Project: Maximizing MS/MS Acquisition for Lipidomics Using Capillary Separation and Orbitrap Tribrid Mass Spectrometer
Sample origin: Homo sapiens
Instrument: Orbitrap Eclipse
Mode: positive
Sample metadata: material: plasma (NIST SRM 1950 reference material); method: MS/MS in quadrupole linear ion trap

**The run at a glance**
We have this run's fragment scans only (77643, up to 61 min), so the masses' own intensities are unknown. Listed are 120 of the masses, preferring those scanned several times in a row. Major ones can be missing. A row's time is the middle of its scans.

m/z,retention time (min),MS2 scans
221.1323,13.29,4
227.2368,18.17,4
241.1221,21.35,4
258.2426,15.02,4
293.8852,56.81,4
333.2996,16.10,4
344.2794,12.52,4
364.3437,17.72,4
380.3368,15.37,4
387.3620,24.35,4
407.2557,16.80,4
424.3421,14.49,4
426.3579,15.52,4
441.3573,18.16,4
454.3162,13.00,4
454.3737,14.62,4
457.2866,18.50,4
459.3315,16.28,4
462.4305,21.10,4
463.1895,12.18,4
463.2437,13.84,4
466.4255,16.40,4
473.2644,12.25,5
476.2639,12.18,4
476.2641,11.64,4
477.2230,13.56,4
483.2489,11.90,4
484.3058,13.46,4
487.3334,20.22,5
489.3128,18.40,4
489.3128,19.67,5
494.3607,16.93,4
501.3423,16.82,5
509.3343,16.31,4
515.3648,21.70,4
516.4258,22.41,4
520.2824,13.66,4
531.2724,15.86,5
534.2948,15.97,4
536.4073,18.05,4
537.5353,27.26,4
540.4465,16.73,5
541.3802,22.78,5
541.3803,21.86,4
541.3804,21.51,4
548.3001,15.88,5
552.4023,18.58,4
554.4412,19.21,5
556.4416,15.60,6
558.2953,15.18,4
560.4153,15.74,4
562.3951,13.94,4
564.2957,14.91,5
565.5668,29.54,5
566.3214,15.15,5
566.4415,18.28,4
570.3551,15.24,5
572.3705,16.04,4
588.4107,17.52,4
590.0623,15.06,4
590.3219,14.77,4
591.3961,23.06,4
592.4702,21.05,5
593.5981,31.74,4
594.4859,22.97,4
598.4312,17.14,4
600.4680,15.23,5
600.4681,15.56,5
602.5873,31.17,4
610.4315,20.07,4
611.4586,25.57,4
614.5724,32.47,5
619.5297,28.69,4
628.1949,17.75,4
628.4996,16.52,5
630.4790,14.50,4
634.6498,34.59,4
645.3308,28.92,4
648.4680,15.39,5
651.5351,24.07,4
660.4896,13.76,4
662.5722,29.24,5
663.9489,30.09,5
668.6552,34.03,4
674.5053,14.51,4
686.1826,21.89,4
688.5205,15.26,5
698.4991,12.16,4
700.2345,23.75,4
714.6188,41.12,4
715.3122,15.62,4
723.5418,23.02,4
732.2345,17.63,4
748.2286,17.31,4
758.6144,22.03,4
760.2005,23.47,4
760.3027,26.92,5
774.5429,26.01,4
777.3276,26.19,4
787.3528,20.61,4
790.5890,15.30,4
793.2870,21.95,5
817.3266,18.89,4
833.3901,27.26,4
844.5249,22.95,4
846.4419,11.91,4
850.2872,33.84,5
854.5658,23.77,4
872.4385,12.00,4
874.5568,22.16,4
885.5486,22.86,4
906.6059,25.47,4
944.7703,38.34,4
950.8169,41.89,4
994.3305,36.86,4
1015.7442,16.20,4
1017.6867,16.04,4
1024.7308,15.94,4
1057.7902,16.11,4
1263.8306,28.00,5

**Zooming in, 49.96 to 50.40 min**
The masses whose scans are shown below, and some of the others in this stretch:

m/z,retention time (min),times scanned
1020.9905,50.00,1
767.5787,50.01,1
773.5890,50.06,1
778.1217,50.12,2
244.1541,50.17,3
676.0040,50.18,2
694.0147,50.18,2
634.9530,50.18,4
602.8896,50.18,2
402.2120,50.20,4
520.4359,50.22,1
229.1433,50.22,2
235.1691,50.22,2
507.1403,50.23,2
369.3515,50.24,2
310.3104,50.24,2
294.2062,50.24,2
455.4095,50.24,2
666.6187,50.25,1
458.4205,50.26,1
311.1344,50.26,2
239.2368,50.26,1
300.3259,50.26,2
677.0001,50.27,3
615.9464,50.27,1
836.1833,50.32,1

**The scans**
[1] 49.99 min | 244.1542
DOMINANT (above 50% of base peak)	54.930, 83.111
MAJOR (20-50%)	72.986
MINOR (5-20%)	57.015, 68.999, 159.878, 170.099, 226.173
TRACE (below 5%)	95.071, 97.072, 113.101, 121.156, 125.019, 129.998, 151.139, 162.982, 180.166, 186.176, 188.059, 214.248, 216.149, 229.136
Best ion formula, uncertain: C12H22NO4+. Much of the strong signal is not assigned to this ion.

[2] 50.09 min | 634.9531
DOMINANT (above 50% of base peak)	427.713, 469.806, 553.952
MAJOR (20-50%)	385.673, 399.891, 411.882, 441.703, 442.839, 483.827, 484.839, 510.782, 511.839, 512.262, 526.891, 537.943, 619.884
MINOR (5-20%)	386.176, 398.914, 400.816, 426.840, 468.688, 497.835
Likely inorganic or metal-containing ion.

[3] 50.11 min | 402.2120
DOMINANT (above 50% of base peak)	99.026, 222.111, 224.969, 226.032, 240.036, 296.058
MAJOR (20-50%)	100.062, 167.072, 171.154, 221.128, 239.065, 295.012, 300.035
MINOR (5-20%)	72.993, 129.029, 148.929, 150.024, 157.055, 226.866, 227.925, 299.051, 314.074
Likely siloxane background ion. This scan alone may not settle the call.

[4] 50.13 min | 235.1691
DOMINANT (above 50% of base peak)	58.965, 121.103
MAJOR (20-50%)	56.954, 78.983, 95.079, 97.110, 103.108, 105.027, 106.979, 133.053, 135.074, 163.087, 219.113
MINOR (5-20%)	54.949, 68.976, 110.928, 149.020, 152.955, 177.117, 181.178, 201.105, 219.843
Best ion formula, uncertain: C15H23O2+. Much of the strong signal is not assigned to this ion.

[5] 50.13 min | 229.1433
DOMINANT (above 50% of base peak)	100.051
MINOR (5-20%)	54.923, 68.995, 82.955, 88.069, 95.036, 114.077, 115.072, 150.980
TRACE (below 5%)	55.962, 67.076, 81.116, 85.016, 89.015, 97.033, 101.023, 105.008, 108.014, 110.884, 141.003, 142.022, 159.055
Best ion formula, uncertain: C12H21O4+.

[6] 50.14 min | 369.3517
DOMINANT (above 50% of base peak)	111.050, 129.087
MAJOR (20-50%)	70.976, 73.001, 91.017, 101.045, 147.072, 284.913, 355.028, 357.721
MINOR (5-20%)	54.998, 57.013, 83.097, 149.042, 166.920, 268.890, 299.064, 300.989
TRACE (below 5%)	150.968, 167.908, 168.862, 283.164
Best ion formula, uncertain: C27H45+. May be an in-source fragment. Much of the strong signal is not assigned to this ion.

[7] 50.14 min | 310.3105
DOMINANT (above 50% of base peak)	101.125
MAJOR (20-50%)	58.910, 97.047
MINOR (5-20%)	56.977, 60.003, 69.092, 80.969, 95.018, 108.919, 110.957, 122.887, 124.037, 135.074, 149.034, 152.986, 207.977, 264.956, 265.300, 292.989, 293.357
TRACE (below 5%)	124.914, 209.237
Best ion formula, uncertain: C20H40NO+. Much of the strong signal is not assigned to this ion.

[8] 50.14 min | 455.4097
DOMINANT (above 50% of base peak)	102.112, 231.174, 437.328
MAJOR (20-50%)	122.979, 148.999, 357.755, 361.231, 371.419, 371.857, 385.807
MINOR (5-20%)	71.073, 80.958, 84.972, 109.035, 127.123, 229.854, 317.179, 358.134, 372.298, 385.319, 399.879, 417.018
No annotation.

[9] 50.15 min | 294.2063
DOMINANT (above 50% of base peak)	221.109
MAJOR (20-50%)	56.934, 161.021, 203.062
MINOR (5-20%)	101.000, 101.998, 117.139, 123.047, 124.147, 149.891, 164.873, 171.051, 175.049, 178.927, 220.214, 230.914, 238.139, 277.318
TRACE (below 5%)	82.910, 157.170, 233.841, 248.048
Best ion formula, uncertain: C17H28NO3+. Much of the strong signal is not assigned to this ion.

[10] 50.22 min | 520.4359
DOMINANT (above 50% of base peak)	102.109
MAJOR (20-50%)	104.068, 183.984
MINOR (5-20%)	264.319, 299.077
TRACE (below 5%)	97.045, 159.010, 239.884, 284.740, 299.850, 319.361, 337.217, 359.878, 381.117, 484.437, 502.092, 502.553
Best ion formula, uncertain: C32H58NO4+. This scan alone may not settle the call. Much of the strong signal is not assigned to this ion.

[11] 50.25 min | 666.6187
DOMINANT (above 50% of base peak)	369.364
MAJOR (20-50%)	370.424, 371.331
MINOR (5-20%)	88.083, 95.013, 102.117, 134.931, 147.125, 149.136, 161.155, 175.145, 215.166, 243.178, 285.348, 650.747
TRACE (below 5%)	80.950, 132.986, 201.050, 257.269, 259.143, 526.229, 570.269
Best ion formula, uncertain: C45H80NO2+. Much of the strong signal is not assigned to this ion.

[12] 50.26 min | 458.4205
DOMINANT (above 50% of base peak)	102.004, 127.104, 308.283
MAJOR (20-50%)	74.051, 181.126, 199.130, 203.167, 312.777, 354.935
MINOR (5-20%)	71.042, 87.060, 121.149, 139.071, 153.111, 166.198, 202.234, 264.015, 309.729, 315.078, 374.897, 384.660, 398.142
Best ion formula, uncertain: C27H56NO4+. Much of the strong signal is not assigned to this ion.

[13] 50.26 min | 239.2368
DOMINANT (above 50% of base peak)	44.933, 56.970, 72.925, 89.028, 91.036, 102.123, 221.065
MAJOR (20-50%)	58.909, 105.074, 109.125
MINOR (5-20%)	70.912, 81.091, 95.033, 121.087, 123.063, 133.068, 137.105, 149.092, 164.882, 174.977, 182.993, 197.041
Unknown.

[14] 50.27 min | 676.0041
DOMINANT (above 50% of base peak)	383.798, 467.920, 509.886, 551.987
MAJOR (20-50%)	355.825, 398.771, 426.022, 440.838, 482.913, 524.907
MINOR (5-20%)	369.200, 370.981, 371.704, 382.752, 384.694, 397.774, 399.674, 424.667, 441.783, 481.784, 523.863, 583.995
Likely inorganic or metal-containing ion.

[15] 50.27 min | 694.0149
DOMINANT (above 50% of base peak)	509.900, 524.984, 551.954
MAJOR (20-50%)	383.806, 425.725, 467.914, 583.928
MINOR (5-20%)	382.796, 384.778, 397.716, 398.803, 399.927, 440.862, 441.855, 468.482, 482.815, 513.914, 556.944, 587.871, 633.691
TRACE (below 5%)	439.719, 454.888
Likely inorganic or metal-containing ion.

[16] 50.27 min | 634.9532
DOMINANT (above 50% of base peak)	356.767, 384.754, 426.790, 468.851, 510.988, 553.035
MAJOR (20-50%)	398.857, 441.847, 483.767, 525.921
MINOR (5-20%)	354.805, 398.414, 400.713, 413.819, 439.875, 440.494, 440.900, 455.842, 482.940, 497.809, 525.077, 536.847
Likely inorganic or metal-containing ion.

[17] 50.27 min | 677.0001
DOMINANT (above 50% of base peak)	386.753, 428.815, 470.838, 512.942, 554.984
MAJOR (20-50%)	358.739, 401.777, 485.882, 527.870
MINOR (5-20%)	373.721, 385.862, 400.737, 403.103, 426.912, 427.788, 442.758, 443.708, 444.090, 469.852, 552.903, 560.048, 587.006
Likely inorganic or metal-containing ion.

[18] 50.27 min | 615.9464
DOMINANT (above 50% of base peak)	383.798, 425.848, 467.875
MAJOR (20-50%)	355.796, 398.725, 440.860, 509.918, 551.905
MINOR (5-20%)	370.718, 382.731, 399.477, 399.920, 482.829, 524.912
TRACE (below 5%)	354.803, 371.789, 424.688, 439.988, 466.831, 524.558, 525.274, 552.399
Likely inorganic or metal-containing ion.

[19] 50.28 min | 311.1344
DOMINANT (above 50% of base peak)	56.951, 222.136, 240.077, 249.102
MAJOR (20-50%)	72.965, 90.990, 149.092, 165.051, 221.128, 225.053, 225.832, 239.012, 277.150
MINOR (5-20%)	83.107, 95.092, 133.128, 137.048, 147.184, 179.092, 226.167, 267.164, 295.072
Likely siloxane background ion. This scan alone may not settle the call.

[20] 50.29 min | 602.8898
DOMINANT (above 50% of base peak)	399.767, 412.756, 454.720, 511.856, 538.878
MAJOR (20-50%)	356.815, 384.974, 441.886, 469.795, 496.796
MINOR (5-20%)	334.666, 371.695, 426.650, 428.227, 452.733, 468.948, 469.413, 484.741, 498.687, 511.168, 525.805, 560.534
Likely inorganic or metal-containing ion.

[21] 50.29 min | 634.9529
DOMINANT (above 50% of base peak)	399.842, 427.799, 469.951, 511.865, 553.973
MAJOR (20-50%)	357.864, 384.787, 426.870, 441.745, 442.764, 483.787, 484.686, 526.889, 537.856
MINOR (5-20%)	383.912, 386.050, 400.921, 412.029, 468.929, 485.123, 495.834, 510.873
Likely inorganic or metal-containing ion.

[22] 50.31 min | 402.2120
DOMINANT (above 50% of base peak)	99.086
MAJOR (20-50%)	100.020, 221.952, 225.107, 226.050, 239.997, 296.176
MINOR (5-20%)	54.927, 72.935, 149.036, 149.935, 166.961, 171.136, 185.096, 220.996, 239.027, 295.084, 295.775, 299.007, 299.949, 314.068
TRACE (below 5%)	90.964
Likely siloxane background ion. This scan alone may not settle the call.

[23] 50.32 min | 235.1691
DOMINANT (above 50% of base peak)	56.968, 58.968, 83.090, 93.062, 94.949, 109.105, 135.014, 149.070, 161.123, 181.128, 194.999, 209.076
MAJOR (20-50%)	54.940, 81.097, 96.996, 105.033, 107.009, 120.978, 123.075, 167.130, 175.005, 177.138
Best ion formula, uncertain: C15H23O2+. Much of the strong signal is not assigned to this ion.

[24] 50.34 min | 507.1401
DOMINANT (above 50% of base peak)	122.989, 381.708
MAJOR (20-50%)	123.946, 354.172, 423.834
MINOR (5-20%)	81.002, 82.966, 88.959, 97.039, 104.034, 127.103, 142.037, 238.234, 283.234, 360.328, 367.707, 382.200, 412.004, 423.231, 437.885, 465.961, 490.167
No annotation.

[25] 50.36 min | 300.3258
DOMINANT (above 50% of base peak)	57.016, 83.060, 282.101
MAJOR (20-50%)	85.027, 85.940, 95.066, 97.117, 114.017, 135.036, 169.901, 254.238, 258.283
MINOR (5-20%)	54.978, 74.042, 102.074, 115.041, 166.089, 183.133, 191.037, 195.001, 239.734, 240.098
No annotation.

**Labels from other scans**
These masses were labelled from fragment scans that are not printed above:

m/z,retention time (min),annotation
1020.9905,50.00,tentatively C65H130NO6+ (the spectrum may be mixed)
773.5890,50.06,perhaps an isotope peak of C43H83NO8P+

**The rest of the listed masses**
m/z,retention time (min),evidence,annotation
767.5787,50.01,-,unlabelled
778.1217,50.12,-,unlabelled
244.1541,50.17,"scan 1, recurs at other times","tentatively C12H22NO4+ (the spectrum may be mixed) (perhaps background, or a peak's tail)"
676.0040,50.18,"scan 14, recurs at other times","probably an inorganic or metal-containing ion (perhaps background, or a peak's tail)"
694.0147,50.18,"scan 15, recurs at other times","probably an inorganic or metal-containing ion (perhaps background, or a peak's tail)"
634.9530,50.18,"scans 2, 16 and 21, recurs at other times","probably an inorganic or metal-containing ion (perhaps background, or a peak's tail)"
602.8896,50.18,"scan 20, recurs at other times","probably an inorganic or metal-containing ion (perhaps background, or a peak's tail)"
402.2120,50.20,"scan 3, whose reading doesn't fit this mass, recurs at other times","unlabelled (perhaps background, or a peak's tail)"
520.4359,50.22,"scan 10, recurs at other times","tentatively C32H58NO4+ (the spectrum may be mixed) (perhaps background, or a peak's tail)"
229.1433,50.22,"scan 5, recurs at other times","tentatively C12H21O4+ (perhaps background, or a peak's tail)"
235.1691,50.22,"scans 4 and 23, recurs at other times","tentatively C15H23O2+ (the spectrum may be mixed) (perhaps background, or a peak's tail)"
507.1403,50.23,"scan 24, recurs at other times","unlabelled (perhaps background, or a peak's tail)"
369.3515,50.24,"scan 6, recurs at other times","tentatively C27H45+ (the spectrum may be mixed) (perhaps background, or a peak's tail)"
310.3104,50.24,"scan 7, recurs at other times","tentatively C20H40NO+ (the spectrum may be mixed) (perhaps background, or a peak's tail)"
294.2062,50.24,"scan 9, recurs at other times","tentatively C17H28NO3+ (the spectrum may be mixed) (perhaps background, or a peak's tail)"
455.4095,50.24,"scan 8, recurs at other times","unlabelled (perhaps background, or a peak's tail)"
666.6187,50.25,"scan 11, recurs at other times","tentatively C45H80NO2+ (the spectrum may be mixed) (perhaps background, or a peak's tail)"
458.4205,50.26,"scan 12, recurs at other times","tentatively C27H56NO4+ (the spectrum may be mixed) (perhaps background, or a peak's tail)"
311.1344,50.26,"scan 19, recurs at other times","probably a siloxane background ion (perhaps background, or a peak's tail)"
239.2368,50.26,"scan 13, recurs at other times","unlabelled (perhaps background, or a peak's tail)"
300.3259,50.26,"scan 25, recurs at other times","unlabelled (perhaps background, or a peak's tail)"
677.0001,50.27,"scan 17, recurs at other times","probably an inorganic or metal-containing ion (perhaps background, or a peak's tail)"
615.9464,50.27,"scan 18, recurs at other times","probably an inorganic or metal-containing ion (perhaps background, or a peak's tail)"
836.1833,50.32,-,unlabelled